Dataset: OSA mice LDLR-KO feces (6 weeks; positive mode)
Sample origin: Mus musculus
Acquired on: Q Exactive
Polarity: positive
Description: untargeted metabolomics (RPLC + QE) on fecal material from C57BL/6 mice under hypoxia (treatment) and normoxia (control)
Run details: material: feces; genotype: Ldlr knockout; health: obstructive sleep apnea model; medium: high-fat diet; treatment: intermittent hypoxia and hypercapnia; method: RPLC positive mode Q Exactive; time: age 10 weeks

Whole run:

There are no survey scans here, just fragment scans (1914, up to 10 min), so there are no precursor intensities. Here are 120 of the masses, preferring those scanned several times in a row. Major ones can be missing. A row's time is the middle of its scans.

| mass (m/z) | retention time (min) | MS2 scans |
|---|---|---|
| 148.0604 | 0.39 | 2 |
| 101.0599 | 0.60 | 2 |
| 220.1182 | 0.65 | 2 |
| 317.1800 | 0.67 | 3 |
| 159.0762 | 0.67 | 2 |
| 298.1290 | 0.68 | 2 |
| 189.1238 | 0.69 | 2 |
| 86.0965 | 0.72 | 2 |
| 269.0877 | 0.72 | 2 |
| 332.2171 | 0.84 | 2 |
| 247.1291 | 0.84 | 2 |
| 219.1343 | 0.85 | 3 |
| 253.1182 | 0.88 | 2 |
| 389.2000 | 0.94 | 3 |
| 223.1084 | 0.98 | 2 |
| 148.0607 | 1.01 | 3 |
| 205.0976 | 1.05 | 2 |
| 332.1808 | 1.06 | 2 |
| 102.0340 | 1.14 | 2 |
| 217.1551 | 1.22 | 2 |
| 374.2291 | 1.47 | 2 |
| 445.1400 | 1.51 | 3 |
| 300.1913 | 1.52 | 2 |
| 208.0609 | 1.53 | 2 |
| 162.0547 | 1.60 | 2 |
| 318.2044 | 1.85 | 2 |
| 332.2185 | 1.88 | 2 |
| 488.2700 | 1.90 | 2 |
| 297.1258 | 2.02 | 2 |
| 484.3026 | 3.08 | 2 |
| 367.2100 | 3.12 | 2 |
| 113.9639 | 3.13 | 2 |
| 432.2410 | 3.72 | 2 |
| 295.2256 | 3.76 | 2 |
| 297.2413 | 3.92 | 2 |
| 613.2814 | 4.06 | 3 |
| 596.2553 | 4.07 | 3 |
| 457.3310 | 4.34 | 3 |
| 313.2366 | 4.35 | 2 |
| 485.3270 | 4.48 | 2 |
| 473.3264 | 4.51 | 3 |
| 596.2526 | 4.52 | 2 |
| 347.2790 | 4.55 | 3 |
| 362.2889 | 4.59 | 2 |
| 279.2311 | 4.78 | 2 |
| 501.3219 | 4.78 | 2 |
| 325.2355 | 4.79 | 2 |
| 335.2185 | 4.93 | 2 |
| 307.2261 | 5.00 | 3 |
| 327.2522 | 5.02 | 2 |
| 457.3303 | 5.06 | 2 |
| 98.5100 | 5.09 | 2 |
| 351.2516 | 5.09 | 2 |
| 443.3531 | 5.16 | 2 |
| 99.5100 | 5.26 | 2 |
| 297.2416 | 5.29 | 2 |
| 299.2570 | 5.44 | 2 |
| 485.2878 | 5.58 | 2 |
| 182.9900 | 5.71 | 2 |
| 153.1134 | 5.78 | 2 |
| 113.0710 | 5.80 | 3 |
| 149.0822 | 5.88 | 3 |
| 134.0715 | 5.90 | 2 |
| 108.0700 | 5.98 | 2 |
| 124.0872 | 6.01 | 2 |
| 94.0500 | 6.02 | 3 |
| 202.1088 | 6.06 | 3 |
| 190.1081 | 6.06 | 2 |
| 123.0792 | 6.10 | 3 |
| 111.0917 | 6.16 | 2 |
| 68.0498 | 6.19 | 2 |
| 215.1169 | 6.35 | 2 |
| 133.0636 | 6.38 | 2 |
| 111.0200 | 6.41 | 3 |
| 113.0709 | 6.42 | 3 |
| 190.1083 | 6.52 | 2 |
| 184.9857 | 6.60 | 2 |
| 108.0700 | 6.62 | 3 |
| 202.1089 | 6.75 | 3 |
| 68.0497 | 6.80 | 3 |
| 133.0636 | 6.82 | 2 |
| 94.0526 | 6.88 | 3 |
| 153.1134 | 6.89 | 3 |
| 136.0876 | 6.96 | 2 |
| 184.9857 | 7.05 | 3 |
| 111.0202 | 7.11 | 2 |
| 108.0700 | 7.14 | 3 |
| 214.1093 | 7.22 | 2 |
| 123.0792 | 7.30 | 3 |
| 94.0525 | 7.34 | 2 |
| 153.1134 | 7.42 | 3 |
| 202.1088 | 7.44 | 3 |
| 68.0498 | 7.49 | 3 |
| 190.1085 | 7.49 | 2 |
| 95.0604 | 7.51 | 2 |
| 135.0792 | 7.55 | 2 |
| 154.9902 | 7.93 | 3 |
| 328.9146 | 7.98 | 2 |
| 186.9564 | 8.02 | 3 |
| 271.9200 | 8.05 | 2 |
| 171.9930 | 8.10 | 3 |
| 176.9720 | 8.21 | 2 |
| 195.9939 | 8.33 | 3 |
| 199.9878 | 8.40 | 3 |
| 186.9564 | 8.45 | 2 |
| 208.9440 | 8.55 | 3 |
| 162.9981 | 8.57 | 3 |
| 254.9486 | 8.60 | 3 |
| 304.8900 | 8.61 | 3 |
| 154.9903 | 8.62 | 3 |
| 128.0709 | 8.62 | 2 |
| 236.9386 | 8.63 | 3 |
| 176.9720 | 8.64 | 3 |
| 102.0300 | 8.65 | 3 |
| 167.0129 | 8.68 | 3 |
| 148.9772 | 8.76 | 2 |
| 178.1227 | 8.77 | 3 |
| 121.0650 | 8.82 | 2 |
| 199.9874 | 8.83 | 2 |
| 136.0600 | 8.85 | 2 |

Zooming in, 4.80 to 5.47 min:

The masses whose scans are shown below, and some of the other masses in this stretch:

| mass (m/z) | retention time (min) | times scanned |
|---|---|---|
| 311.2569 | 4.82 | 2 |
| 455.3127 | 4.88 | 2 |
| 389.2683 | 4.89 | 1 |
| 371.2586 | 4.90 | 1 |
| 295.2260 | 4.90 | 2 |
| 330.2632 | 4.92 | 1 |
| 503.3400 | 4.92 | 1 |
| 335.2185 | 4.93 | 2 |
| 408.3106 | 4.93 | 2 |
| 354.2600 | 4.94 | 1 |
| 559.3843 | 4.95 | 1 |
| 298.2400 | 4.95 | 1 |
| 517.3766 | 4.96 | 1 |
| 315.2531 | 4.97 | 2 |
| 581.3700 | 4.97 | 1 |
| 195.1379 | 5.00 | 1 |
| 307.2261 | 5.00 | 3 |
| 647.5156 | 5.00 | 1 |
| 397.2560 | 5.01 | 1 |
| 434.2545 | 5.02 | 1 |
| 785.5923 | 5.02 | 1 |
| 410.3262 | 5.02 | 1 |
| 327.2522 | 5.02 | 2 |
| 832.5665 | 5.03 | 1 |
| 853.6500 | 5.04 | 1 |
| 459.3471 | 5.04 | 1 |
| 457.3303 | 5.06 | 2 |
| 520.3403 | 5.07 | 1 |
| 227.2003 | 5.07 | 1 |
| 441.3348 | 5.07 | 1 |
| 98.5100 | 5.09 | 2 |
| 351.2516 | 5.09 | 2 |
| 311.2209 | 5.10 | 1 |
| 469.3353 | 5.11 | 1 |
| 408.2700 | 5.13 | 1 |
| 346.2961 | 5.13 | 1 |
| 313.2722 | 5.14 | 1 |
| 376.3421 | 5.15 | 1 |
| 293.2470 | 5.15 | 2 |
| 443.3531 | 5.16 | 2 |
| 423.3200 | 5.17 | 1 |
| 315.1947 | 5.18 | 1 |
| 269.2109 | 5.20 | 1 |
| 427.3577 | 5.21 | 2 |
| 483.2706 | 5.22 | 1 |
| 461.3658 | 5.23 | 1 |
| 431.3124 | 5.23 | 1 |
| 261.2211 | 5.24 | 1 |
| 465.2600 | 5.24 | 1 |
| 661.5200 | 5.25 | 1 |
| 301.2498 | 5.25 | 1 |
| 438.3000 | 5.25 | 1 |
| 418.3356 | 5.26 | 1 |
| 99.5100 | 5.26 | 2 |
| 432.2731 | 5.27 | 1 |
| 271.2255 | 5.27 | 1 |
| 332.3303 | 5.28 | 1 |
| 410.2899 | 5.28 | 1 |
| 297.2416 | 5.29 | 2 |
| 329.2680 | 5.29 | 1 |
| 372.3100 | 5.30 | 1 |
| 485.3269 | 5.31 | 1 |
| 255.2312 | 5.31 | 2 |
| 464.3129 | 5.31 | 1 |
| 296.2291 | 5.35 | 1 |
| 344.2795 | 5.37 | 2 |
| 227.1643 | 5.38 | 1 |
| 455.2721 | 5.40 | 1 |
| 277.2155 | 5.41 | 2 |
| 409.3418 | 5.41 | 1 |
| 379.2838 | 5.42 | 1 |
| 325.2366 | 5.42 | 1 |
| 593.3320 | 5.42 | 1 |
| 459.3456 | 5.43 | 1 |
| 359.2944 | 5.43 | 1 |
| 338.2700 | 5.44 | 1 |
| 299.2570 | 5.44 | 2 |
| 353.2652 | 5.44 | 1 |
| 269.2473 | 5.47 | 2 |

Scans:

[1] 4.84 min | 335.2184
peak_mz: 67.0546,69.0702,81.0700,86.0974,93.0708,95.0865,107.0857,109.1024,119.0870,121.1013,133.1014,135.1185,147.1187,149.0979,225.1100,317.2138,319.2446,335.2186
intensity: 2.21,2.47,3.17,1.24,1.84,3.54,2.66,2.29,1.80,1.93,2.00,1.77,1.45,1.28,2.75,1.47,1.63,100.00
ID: Fragments with one fitting formula: 133.1014 C10H13+, 109.1024 C8H13+, 107.0857 C8H11+, 95.0865 C7H11+, 93.0708 C7H9+, 86.0974 C5H12N+, 81.0700 C6H9+, 69.0702 C5H9+, 67.0546 C5H7+. Possible markers: 86.0974 (leucine or isoleucine immonium).

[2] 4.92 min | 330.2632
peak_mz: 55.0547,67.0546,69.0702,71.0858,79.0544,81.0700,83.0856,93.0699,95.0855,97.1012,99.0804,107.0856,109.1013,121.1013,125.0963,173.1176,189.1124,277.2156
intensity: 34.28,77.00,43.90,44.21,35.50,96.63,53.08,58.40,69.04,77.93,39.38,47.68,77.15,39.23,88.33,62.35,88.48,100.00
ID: C18H36NO4+; most likely C18H32O4 as [M+NH4]+. No structure assigned.
Peak assignments: m/z 55.0547 C4H7+; m/z 67.0546 C5H7+; m/z 69.0702 C5H9+; m/z 71.0858 C5H11+; m/z 79.0544 C6H7+; m/z 81.0700 C6H9+; m/z 83.0856 C6H11+; m/z 93.0699 C7H9+; m/z 95.0855 C7H11+; m/z 97.1012 C7H13+; m/z 99.0804 C6H11O+; m/z 107.0856 C8H11+; m/z 109.1013 C8H13+; m/z 125.0963 C8H13O+; m/z 173.1176 C9H17O3+; m/z 189.1124 C9H17O4+; m/z 277.2156 C18H29O2+

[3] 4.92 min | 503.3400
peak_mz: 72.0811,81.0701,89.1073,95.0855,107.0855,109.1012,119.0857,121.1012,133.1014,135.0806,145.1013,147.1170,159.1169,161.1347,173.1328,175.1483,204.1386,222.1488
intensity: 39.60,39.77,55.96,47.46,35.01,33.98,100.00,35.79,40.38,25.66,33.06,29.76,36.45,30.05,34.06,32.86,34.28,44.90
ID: Best ion formula, uncertain: C30H47O6+. A better scan would help confirm this.
Peak assignments: m/z 81.0701 C6H9+; m/z 95.0855 C7H11+; m/z 107.0855 C8H11+; m/z 109.1012 C8H13+; m/z 119.0857 C9H11+; m/z 133.1014 C10H13+; m/z 135.0806 C9H11O+; m/z 145.1013 C11H13+; m/z 147.1170 C11H15+; m/z 159.1169 C12H15+; m/z 173.1328 C13H17+; m/z 175.1483 C13H19+

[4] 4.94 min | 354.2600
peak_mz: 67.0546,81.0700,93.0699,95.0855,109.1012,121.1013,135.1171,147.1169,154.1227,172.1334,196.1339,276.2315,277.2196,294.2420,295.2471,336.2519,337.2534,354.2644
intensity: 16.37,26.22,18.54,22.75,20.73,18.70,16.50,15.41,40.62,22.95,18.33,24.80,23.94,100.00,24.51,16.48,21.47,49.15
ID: Best ion formula, uncertain: C20H36NO4+.
Peak assignments: m/z 67.0546 C5H7+; m/z 81.0700 C6H9+; m/z 93.0699 C7H9+; m/z 95.0855 C7H11+; m/z 109.1012 C8H13+; m/z 135.1171 C10H15+; m/z 147.1169 C11H15+; m/z 154.1227 C9H16NO+; m/z 172.1334 C9H18NO2+; m/z 196.1339 C11H18NO2+; m/z 276.2315 C18H30NO+; m/z 294.2420 C18H32NO2+; m/z 336.2519 C20H34NO3+; m/z 354.2644 precursor

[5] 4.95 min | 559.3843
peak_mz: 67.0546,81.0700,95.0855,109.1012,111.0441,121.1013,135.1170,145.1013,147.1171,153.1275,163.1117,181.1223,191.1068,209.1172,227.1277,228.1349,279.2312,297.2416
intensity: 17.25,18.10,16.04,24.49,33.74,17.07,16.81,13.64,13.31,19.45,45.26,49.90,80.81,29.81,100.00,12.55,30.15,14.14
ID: C30H55O9+; most likely C30H54O9 as [M+H]+. No structure assigned.
Peak assignments: m/z 67.0546 C5H7+; m/z 81.0700 C6H9+; m/z 95.0855 C7H11+; m/z 109.1012 C8H13+; m/z 111.0441 C6H7O2+; m/z 135.1170 C10H15+; m/z 145.1013 C11H13+; m/z 147.1171 C11H15+; m/z 153.1275 C10H17O+; m/z 163.1117 C11H15O+; m/z 181.1223 C11H17O2+; m/z 191.1068 C12H15O2+; m/z 209.1172 C12H17O3+; m/z 227.1277 C12H19O4+; m/z 279.2312 C18H31O2+; m/z 297.2416 C18H33O3+

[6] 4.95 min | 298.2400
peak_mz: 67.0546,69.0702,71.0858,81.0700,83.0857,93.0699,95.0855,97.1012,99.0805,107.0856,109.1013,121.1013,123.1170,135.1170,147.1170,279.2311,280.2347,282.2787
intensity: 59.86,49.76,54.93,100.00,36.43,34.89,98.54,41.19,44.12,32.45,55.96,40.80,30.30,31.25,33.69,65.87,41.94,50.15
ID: Best ion formula, uncertain: C17H32NO3+. The call may need more than this one scan.
Peak assignments: m/z 67.0546 C5H7+; m/z 69.0702 C5H9+; m/z 71.0858 C5H11+; m/z 81.0700 C6H9+; m/z 83.0857 C6H11+; m/z 93.0699 C7H9+; m/z 95.0855 C7H11+; m/z 97.1012 C7H13+; m/z 99.0805 C6H11O+; m/z 107.0856 C8H11+; m/z 109.1013 C8H13+; m/z 123.1170 C9H15+; m/z 135.1170 C10H15+; m/z 147.1170 C11H15+

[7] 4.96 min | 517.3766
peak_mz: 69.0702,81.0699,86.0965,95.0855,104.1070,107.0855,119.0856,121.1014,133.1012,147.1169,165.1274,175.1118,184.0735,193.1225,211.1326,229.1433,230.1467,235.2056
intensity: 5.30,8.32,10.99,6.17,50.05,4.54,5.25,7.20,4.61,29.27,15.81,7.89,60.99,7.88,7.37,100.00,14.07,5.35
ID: Fragments with one fitting formula: 147.1169 C11H15+, 119.0856 C9H11+, 104.1070 C5H14NO+, 95.0855 C7H11+, 86.0965 C5H12N+, 81.0699 C6H9+, 69.0702 C5H9+. Possible markers: 104.1070 (choline).

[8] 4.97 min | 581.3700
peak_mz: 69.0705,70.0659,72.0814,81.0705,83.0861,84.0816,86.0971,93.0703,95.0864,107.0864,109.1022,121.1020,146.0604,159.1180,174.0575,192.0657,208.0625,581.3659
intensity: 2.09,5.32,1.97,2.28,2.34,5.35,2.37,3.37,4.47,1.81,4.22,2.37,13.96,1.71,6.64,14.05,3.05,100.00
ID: Appears at about the same time as scan 5, and the two masses fit one molecule, C30H54O9, as [M+H]+ there and [M+Na]+ here. Going by this scan only: Fragments with one fitting formula: 159.1180 C12H15+, 109.1022 C8H13+, 107.0864 C8H11+, 95.0864 C7H11+, 93.0703 C7H9+, 86.0971 C5H12N+, 84.0816 C5H10N+, 83.0861 C6H11+, 81.0705 C6H9+, 72.0814 C4H10N+, 70.0659 C4H8N+, 69.0705 C5H9+. Possible markers: 86.0971 (leucine or isoleucine immonium), 84.0816 (lysine or pipecolate immonium), 70.0659 (proline immonium).

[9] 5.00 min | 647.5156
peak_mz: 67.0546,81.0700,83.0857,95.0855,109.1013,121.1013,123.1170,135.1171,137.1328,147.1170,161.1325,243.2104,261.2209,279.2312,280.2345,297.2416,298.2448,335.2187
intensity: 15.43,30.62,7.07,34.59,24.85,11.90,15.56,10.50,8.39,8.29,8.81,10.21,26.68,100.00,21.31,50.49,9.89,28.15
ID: Fragments with one fitting formula: 161.1325 C12H17+, 147.1170 C11H15+, 137.1328 C10H17+, 135.1171 C10H15+, 123.1170 C9H15+, 109.1013 C8H13+, 95.0855 C7H11+, 83.0857 C6H11+, 81.0700 C6H9+, 67.0546 C5H7+.

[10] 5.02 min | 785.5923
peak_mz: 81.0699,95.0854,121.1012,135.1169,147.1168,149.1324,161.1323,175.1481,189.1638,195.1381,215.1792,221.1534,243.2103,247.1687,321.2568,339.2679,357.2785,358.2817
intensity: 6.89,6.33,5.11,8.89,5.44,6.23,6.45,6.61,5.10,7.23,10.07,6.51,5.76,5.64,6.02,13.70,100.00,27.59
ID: Composition C48H81O8+; not identified further. Class: Steroids and steroid derivatives.
Peak assignments: m/z 81.0699 C6H9+; m/z 95.0854 C7H11+; m/z 135.1169 C10H15+; m/z 147.1168 C11H15+; m/z 149.1324 C11H17+; m/z 161.1323 C12H17+; m/z 175.1481 C13H19+; m/z 189.1638 C14H21+; m/z 195.1381 C12H19O2+; m/z 215.1792 C16H23+; m/z 221.1534 C14H21O2+; m/z 243.2103 C18H27+; m/z 247.1687 C16H23O2+; m/z 321.2568 C24H33+; m/z 339.2679 C24H35O+; m/z 357.2785 C24H37O2+
Candidates for C24H40O4 [2M+H]+, with the chance of each: ChenoDeoxyCholic acid, CC(CCC(=O)O)C1CCC2C3C(O)CC4CC(O)CCC4(C)C3CCC12C 0.26; Deoxycholic acid, CC(CCC(=O)O)C1CCC2C3CCC4CC(O)CCC4(C)C3CC(O)C12C 0.17; Hyodeoxycholic acid, CC(CCC(=O)O)C1CCC2C3CC(O)C4CC(O)CCC4(C)C3CCC12C 0.13; 1beta,3alpha-Dihydroxy-5beta-cholan-24-oic Acid, CC(CCC(=O)O)C1CCC2C3CCC4CC(O)CC(O)C4(C)C3CCC12C 0.09; CC(CCC(=O)O)C1CCC2C3CCC4CC(O)CCC4(C)C3C(O)CC12C 0.08; none of these 0.27

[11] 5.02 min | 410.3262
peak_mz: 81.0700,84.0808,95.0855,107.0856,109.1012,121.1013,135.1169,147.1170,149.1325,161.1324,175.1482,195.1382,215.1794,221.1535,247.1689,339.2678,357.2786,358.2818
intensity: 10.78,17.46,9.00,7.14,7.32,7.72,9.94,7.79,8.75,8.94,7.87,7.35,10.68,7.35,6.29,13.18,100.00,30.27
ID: [M+NH4]+ of C24H40O4; probably Deoxycholic acid, CC(CCC(=O)O)C1CCC2C3CCC4CC(O)CCC4(C)C3CC(O)C12C or a near isomer. Class: Steroids and steroid derivatives.
Peak assignments: m/z 81.0700 C6H9+; m/z 95.0855 C7H11+; m/z 107.0856 C8H11+; m/z 109.1012 C8H13+; m/z 135.1169 C10H15+; m/z 147.1170 C11H15+; m/z 149.1325 C11H17+; m/z 161.1324 C12H17+; m/z 175.1482 C13H19+; m/z 195.1382 C12H19O2+; m/z 215.1794 C16H23+; m/z 221.1535 C14H21O2+; m/z 339.2678 C24H35O+; m/z 357.2786 C24H37O2+
Candidates for C24H40O4 [M+NH4]+, with the chance of each: Deoxycholic acid, CC(CCC(=O)O)C1CCC2C3CCC4CC(O)CCC4(C)C3CC(O)C12C 0.41; Hyodeoxycholic acid, CC(CCC(=O)O)C1CCC2C3CC(O)C4CC(O)CCC4(C)C3CCC12C 0.08; ChenoDeoxyCholic acid, CC(CCC(=O)O)C1CCC2C3C(O)CC4CC(O)CCC4(C)C3CCC12C 0.08; CC(CCC(=O)O)C1CCC2C3CCC4CC(O)CCC4(C)C3C(O)CC12C 0.04; 11beta,12beta-Dihydroxy-5beta-cholan-24-oic Acid, CC(CCC(=O)O)C1CCC2C3CCC4CCCCC4(C)C3C(O)C(O)C12C 0.04; none of these 0.35

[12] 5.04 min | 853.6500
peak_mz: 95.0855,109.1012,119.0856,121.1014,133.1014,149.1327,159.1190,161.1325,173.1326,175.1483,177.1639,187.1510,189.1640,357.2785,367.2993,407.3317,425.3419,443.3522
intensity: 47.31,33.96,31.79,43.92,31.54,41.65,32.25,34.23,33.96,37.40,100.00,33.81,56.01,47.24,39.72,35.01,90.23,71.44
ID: Fragments with one fitting formula: 173.1326 C13H17+, 161.1325 C12H17+, 149.1327 C11H17+, 133.1014 C10H13+, 119.0856 C9H11+, 109.1012 C8H13+, 95.0855 C7H11+.

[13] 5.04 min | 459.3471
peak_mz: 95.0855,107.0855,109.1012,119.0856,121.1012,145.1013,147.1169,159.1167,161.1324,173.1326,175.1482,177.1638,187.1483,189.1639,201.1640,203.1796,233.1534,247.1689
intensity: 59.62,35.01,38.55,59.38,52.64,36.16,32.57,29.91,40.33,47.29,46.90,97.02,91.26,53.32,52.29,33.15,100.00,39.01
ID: C29H47O4+; most likely C29H46O4 as [M+H]+. No structure assigned. Class: Prenol lipids.
Peak assignments: m/z 95.0855 C7H11+; m/z 107.0855 C8H11+; m/z 109.1012 C8H13+; m/z 119.0856 C9H11+; m/z 145.1013 C11H13+; m/z 147.1169 C11H15+; m/z 159.1167 C12H15+; m/z 161.1324 C12H17+; m/z 173.1326 C13H17+; m/z 175.1482 C13H19+; m/z 177.1638 C13H21+; m/z 187.1483 C14H19+; m/z 189.1639 C14H21+; m/z 201.1640 C15H21+; m/z 203.1796 C15H23+; m/z 233.1534 C15H21O2+; m/z 247.1689 C16H23O2+

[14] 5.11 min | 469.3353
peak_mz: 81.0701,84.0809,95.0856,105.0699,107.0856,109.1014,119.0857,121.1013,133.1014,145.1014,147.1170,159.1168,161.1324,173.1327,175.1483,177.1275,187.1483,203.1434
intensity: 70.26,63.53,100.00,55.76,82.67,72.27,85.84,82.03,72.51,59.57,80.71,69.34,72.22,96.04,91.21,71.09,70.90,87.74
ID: Fragments with one fitting formula: 173.1327 C13H17+, 161.1324 C12H17+, 159.1168 C12H15+, 147.1170 C11H15+, 145.1014 C11H13+, 133.1014 C10H13+, 119.0857 C9H11+, 109.1014 C8H13+, 107.0856 C8H11+, 105.0699 C8H9+, 95.0856 C7H11+, 84.0809 C5H10N+, 81.0701 C6H9+. Possible markers: 84.0809 (lysine or pipecolate immonium).

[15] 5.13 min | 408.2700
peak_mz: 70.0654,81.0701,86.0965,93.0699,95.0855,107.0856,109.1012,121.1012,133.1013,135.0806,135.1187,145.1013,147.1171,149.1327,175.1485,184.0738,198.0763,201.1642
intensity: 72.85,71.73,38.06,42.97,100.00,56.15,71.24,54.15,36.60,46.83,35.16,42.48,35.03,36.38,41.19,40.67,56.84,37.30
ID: Fragments with one fitting formula: 149.1327 C11H17+, 147.1171 C11H15+, 145.1013 C11H13+, 133.1013 C10H13+, 109.1012 C8H13+, 107.0856 C8H11+, 95.0855 C7H11+, 93.0699 C7H9+, 86.0965 C5H12N+, 81.0701 C6H9+, 70.0654 C4H8N+. Possible markers: 70.0654 (proline immonium).

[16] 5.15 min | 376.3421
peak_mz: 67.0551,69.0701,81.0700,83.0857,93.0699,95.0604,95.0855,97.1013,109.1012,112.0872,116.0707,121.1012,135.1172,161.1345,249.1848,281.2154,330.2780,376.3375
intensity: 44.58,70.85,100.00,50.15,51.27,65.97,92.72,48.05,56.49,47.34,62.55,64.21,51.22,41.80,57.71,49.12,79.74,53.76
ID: Ranked ion formulas (unconfirmed): C21H46NO4+ 0.40. Fragments with one fitting formula: 135.1172 C10H15+, 116.0707 C5H10NO2+, 109.1012 C8H13+, 97.1013 C7H13+, 95.0855 C7H11+, 95.0604 C5H7N2+, 93.0699 C7H9+, 83.0857 C6H11+, 81.0700 C6H9+, 69.0701 C5H9+, 67.0551 C5H7+.

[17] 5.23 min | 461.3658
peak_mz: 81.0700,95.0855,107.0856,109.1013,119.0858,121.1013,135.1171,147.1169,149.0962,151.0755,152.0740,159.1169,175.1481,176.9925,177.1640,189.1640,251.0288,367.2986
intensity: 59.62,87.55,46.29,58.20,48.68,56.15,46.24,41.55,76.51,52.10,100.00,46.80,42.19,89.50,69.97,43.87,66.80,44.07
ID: Fragments with one fitting formula: 159.1169 C12H15+, 147.1169 C11H15+, 135.1171 C10H15+, 119.0858 C9H11+, 109.1013 C8H13+, 107.0856 C8H11+, 95.0855 C7H11+, 81.0700 C6H9+.

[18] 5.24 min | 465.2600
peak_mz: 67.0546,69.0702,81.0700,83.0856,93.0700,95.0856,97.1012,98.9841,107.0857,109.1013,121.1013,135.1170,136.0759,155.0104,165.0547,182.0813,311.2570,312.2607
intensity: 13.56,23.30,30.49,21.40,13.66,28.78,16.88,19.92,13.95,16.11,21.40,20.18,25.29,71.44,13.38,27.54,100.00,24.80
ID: Best ion formula, uncertain: C22H42O8P+. Class: Glycerophospholipids.
Peak assignments: m/z 67.0546 C5H7+; m/z 69.0702 C5H9+; m/z 81.0700 C6H9+; m/z 83.0856 C6H11+; m/z 93.0700 C7H9+; m/z 95.0856 C7H11+; m/z 97.1012 C7H13+; m/z 98.9841 H4O4P+; m/z 107.0857 C8H11+; m/z 109.1013 C8H13+; m/z 135.1170 C10H15+; m/z 155.0104 C3H8O5P+; m/z 165.0547 C9H9O3+; m/z 311.2570 C19H35O3+

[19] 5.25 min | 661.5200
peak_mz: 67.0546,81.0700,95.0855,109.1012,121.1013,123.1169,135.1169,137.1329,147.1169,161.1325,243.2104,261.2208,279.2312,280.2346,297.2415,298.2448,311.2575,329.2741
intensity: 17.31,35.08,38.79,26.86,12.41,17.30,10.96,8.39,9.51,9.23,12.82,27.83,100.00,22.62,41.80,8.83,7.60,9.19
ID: Fragments with one fitting formula: 161.1325 C12H17+, 147.1169 C11H15+, 137.1329 C10H17+, 135.1169 C10H15+, 123.1169 C9H15+, 109.1012 C8H13+, 95.0855 C7H11+, 81.0700 C6H9+, 67.0546 C5H7+.

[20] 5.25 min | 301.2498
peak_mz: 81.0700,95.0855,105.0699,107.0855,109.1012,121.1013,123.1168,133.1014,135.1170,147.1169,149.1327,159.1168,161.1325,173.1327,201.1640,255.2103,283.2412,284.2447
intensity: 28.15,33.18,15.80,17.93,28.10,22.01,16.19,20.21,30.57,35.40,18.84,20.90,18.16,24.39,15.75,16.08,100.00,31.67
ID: Ranked ion formulas (unconfirmed): C21H33O+ 0.77. Assuming C21H33O+: fragments: 283.2412 C21H31+, 255.2103 C19H27+, 201.1640 C15H21+, 173.1327 C13H17+, 161.1325 C12H17+, 159.1168 C12H15+, 149.1327 C11H17+, 147.1169 C11H15+, 135.1170 C10H15+, 133.1014 C10H13+, 123.1168 C9H15+, 109.1012 C8H13+, 107.0855 C8H11+, 105.0699 C8H9+, 95.0855 C7H11+, 81.0700 C6H9+. Losses from the precursor: H2O to 283.2412.

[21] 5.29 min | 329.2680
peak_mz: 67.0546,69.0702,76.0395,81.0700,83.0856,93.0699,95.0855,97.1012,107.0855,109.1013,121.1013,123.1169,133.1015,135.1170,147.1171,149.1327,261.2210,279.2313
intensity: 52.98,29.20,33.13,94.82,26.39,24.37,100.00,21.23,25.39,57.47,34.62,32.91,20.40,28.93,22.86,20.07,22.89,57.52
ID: C19H37O4+; most likely C19H36O4 as [M+H]+. No structure assigned.
Peak assignments: m/z 67.0546 C5H7+; m/z 69.0702 C5H9+; m/z 81.0700 C6H9+; m/z 83.0856 C6H11+; m/z 93.0699 C7H9+; m/z 95.0855 C7H11+; m/z 97.1012 C7H13+; m/z 107.0855 C8H11+; m/z 109.1013 C8H13+; m/z 123.1169 C9H15+; m/z 133.1015 C10H13+; m/z 135.1170 C10H15+; m/z 147.1171 C11H15+; m/z 149.1327 C11H17+; m/z 261.2210 C18H29O+; m/z 279.2313 C18H31O2+

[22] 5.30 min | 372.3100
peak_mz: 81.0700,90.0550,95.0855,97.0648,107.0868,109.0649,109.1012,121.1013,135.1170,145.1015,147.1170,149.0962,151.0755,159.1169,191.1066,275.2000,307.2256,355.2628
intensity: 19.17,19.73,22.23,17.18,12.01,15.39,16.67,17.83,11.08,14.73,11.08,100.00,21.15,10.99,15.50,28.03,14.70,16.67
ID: Best ion formula, uncertain: C21H42NO4+.
Peak assignments: m/z 81.0700 C6H9+; m/z 90.0550 C3H8NO2+; m/z 95.0855 C7H11+; m/z 97.0648 C6H9O+; m/z 107.0868 C8H11+; m/z 109.0649 C7H9O+; m/z 109.1012 C8H13+; m/z 135.1170 C10H15+; m/z 145.1015 C11H13+; m/z 147.1170 C11H15+; m/z 149.0962 C10H13O+; m/z 151.0755 C9H11O2+; m/z 159.1169 C12H15+; m/z 191.1066 C12H15O2+

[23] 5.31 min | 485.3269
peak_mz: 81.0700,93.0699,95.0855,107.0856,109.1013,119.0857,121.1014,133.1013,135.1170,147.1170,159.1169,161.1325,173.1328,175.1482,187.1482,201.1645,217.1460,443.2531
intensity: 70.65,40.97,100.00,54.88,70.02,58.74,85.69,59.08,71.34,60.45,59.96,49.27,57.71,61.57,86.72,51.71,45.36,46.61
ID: Fragments with one fitting formula: 173.1328 C13H17+, 161.1325 C12H17+, 159.1169 C12H15+, 147.1170 C11H15+, 135.1170 C10H15+, 133.1013 C10H13+, 119.0857 C9H11+, 109.1013 C8H13+, 107.0856 C8H11+, 95.0855 C7H11+, 93.0699 C7H9+, 81.0700 C6H9+.

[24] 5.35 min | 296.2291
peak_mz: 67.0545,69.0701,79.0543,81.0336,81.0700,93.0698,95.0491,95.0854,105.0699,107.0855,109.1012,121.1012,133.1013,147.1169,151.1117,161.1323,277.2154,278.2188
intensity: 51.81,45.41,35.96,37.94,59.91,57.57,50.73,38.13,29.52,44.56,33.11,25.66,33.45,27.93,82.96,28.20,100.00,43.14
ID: Tentatively the lipid FA 18:3;O (C18H30O3, [M+H]+). What was isolated is the M+1 isotope of that ion.

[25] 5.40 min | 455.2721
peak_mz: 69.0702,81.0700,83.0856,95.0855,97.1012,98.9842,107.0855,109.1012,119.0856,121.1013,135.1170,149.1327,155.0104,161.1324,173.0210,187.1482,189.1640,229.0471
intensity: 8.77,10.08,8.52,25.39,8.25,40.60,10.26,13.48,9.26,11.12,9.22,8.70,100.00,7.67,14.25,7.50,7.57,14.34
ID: Tentatively the lipid LPG O-15:1 (C21H43O8P, [M+H]+).
Peak assignments: m/z 69.0702 C5H9+; m/z 81.0700 C6H9+; m/z 83.0856 C6H11+; m/z 95.0855 C7H11+; m/z 97.1012 C7H13+; m/z 98.9842 H4O4P+; m/z 107.0855 C8H11+; m/z 109.1012 C8H13+; m/z 119.0856 C9H11+; m/z 135.1170 C10H15+; m/z 149.1327 C11H17+; m/z 155.0104 C3H8O5P+; m/z 161.1324 C12H17+; m/z 173.0210 C3H10O6P+; m/z 187.1482 C14H19+; m/z 189.1640 C14H21+; m/z 229.0471 C6H14O7P+

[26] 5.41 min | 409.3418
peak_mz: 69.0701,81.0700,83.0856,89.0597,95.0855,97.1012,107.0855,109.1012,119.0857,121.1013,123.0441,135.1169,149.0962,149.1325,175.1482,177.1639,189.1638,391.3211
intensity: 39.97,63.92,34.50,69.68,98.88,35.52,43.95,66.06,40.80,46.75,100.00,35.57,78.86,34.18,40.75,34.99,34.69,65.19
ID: Fragments with one fitting formula: 149.1325 C11H17+, 135.1169 C10H15+, 119.0857 C9H11+, 109.1012 C8H13+, 107.0855 C8H11+, 97.1012 C7H13+, 95.0855 C7H11+, 89.0597 C4H9O2+, 83.0856 C6H11+, 81.0700 C6H9+, 69.0701 C5H9+. Possible markers: 89.0597 (polyethylene glycol unit).

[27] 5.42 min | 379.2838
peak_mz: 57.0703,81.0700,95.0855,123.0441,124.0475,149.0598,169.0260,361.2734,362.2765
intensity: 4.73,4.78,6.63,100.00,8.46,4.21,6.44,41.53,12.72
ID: Composition C23H39O4+; not identified further. A better scan would help confirm this.
Peak assignments: m/z 57.0703 C4H9+; m/z 81.0700 C6H9+; m/z 95.0855 C7H11+; m/z 123.0441 C7H7O2+; m/z 149.0598 C9H9O2+; m/z 361.2734 C23H37O3+

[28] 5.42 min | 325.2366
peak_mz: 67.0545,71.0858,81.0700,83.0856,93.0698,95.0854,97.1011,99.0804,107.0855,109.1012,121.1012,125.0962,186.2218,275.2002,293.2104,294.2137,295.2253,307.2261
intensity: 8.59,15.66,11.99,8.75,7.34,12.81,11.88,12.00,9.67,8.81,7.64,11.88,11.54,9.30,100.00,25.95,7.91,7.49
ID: Tentatively the lipid FA 18:3;O2 methyl ester (C19H32O4, [M+H]+).
Peak assignments: m/z 67.0545 C5H7+; m/z 71.0858 C5H11+; m/z 81.0700 C6H9+; m/z 83.0856 C6H11+; m/z 93.0698 C7H9+; m/z 95.0854 C7H11+; m/z 97.1011 C7H13+; m/z 99.0804 C6H11O+; m/z 107.0855 C8H11+; m/z 109.1012 C8H13+; m/z 125.0962 C8H13O+; m/z 275.2002 C18H27O2+; m/z 293.2104 C18H29O3+; m/z 295.2253 C18H31O3+; m/z 307.2261 C19H31O3+

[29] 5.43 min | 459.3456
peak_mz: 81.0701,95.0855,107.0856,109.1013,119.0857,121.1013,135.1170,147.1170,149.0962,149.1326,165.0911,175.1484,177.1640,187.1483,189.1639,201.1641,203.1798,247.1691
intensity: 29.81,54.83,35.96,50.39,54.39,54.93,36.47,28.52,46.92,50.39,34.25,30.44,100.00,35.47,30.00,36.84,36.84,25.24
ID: Ranked ion formulas (unconfirmed): C24H47N2O6+ 0.09. Fragments with one fitting formula: 149.1326 C11H17+, 147.1170 C11H15+, 135.1170 C10H15+, 119.0857 C9H11+, 109.1013 C8H13+, 107.0856 C8H11+, 95.0855 C7H11+, 81.0701 C6H9+.

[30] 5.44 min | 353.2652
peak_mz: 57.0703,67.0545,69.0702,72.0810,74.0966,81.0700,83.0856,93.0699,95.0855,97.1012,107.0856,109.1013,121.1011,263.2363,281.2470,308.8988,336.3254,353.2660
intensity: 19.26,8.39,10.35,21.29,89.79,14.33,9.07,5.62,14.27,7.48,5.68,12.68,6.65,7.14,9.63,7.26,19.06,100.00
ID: Best ion formula, uncertain: C21H37O4+. The call may need more than this one scan.

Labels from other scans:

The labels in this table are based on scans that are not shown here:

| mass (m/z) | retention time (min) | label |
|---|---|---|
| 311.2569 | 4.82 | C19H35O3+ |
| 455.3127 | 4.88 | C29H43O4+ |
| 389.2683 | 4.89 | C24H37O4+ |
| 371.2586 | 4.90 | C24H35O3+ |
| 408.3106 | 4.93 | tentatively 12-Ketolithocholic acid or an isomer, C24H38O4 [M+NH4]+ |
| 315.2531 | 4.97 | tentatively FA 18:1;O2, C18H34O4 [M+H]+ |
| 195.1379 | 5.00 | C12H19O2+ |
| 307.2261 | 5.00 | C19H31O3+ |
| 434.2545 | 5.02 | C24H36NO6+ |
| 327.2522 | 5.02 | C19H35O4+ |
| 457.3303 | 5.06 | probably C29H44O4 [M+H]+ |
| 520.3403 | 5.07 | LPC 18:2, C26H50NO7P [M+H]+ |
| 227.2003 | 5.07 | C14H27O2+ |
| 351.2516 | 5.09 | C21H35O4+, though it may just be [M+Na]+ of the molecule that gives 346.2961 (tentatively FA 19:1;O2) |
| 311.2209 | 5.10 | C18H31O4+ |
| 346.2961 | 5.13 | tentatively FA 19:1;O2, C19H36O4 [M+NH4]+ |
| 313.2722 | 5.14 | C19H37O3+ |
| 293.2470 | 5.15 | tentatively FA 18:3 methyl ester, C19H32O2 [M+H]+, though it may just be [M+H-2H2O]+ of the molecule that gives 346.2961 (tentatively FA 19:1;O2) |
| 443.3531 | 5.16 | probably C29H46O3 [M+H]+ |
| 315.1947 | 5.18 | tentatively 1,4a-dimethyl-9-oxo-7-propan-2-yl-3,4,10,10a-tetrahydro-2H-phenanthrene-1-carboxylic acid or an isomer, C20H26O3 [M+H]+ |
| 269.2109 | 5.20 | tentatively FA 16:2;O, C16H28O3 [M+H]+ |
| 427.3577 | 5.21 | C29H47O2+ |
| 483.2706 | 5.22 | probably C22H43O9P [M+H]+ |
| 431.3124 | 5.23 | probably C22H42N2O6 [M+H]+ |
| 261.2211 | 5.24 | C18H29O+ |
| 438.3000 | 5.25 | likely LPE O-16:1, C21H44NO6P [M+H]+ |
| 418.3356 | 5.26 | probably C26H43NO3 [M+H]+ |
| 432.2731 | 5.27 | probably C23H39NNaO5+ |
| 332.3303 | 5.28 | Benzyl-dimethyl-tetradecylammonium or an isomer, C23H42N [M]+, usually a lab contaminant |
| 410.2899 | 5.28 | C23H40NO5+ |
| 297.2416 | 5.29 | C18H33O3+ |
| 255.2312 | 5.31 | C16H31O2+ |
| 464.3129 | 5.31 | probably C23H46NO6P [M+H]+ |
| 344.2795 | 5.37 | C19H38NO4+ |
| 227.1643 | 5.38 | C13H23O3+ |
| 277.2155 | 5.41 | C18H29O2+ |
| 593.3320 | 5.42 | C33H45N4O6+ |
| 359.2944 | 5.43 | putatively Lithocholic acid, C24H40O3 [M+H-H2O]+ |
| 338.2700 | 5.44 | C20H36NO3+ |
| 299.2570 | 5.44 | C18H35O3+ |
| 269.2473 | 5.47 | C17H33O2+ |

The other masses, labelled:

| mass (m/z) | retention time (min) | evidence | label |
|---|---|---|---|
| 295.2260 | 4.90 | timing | probably [M+H-H2O]+ of the molecule that gives 330.2632 (C18H32O4) |
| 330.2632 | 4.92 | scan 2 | probably C18H32O4 [M+NH4]+ |
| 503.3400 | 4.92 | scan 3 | tentatively C30H47O6+ |
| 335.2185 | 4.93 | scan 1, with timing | probably [M+Na]+ of the molecule that gives 330.2632 (C18H32O4) |
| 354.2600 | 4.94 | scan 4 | tentatively C20H36NO4+ |
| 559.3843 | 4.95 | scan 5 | probably C30H54O9 [M+H]+ |
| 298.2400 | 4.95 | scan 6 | tentatively C17H32NO3+ |
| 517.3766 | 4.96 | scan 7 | unassigned |
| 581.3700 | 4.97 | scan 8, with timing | probably [M+Na]+ of the molecule that gives 559.3843 (C30H54O9) |
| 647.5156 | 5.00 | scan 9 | unassigned |
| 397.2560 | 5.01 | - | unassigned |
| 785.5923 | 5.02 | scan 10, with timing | probably [2M+H]+ of the molecule that gives 410.3262 (likely Deoxycholic acid or an isomer) |
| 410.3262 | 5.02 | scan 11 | likely Deoxycholic acid or an isomer, C24H40O4 [M+NH4]+ |
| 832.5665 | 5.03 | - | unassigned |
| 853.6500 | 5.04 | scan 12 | unassigned |
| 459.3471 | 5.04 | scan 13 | probably C29H46O4 [M+H]+ |
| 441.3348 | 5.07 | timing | probably [M+H-H2O]+ of the molecule that gives 459.3471 (C29H46O4) |
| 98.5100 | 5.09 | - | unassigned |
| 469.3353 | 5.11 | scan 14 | unassigned |
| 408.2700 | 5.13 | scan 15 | unassigned |
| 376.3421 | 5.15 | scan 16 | unassigned |
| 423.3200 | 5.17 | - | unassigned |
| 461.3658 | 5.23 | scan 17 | unassigned |
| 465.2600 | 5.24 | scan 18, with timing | probably [M+H-H2O]+ of the molecule that gives 483.2706 (C22H43O9P) |
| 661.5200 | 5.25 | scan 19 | unassigned |
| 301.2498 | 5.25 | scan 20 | unassigned |
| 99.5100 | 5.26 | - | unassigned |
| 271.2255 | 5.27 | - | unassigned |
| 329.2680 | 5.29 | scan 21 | probably C19H36O4 [M+H]+ |
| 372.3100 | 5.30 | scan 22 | tentatively C21H42NO4+ |
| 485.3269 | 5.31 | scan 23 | unassigned |
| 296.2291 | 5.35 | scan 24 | perhaps an isotope peak of C18H31O3+ |
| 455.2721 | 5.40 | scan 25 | tentatively LPG O-15:1, C21H43O8P [M+H]+ |
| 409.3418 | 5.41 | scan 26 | unassigned |
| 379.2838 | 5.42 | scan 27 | probably C23H39O4+ |
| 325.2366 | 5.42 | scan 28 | tentatively FA 18:3;O2 methyl ester, C19H32O4 [M+H]+ |
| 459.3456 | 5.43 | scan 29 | unassigned |
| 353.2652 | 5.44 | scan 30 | tentatively C21H37O4+ |

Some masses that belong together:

- At 4.92 min, 3 masses probably come from one molecule, C18H32O4: 330.2632 [M+NH4]+, 335.2185 [M+Na]+ and 295.2260 [M+H-H2O]+.
- At 4.95 min, 2 masses probably come from one molecule, C30H54O9: 559.3843 [M+H]+ and 581.3700 [M+Na]+.
- At 5.02 min, 2 masses probably come from one molecule, likely Deoxycholic acid or an isomer (C24H40O4): 410.3262 [M+NH4]+ and 785.5923 [2M+H]+.
- At 5.04 min, 2 masses probably come from one molecule, C29H46O4: 459.3471 [M+H]+ and 441.3348 [M+H-H2O]+.
- At 5.22 min, 2 masses probably come from one molecule, C22H43O9P: 483.2706 [M+H]+ and 465.2600 [M+H-H2O]+.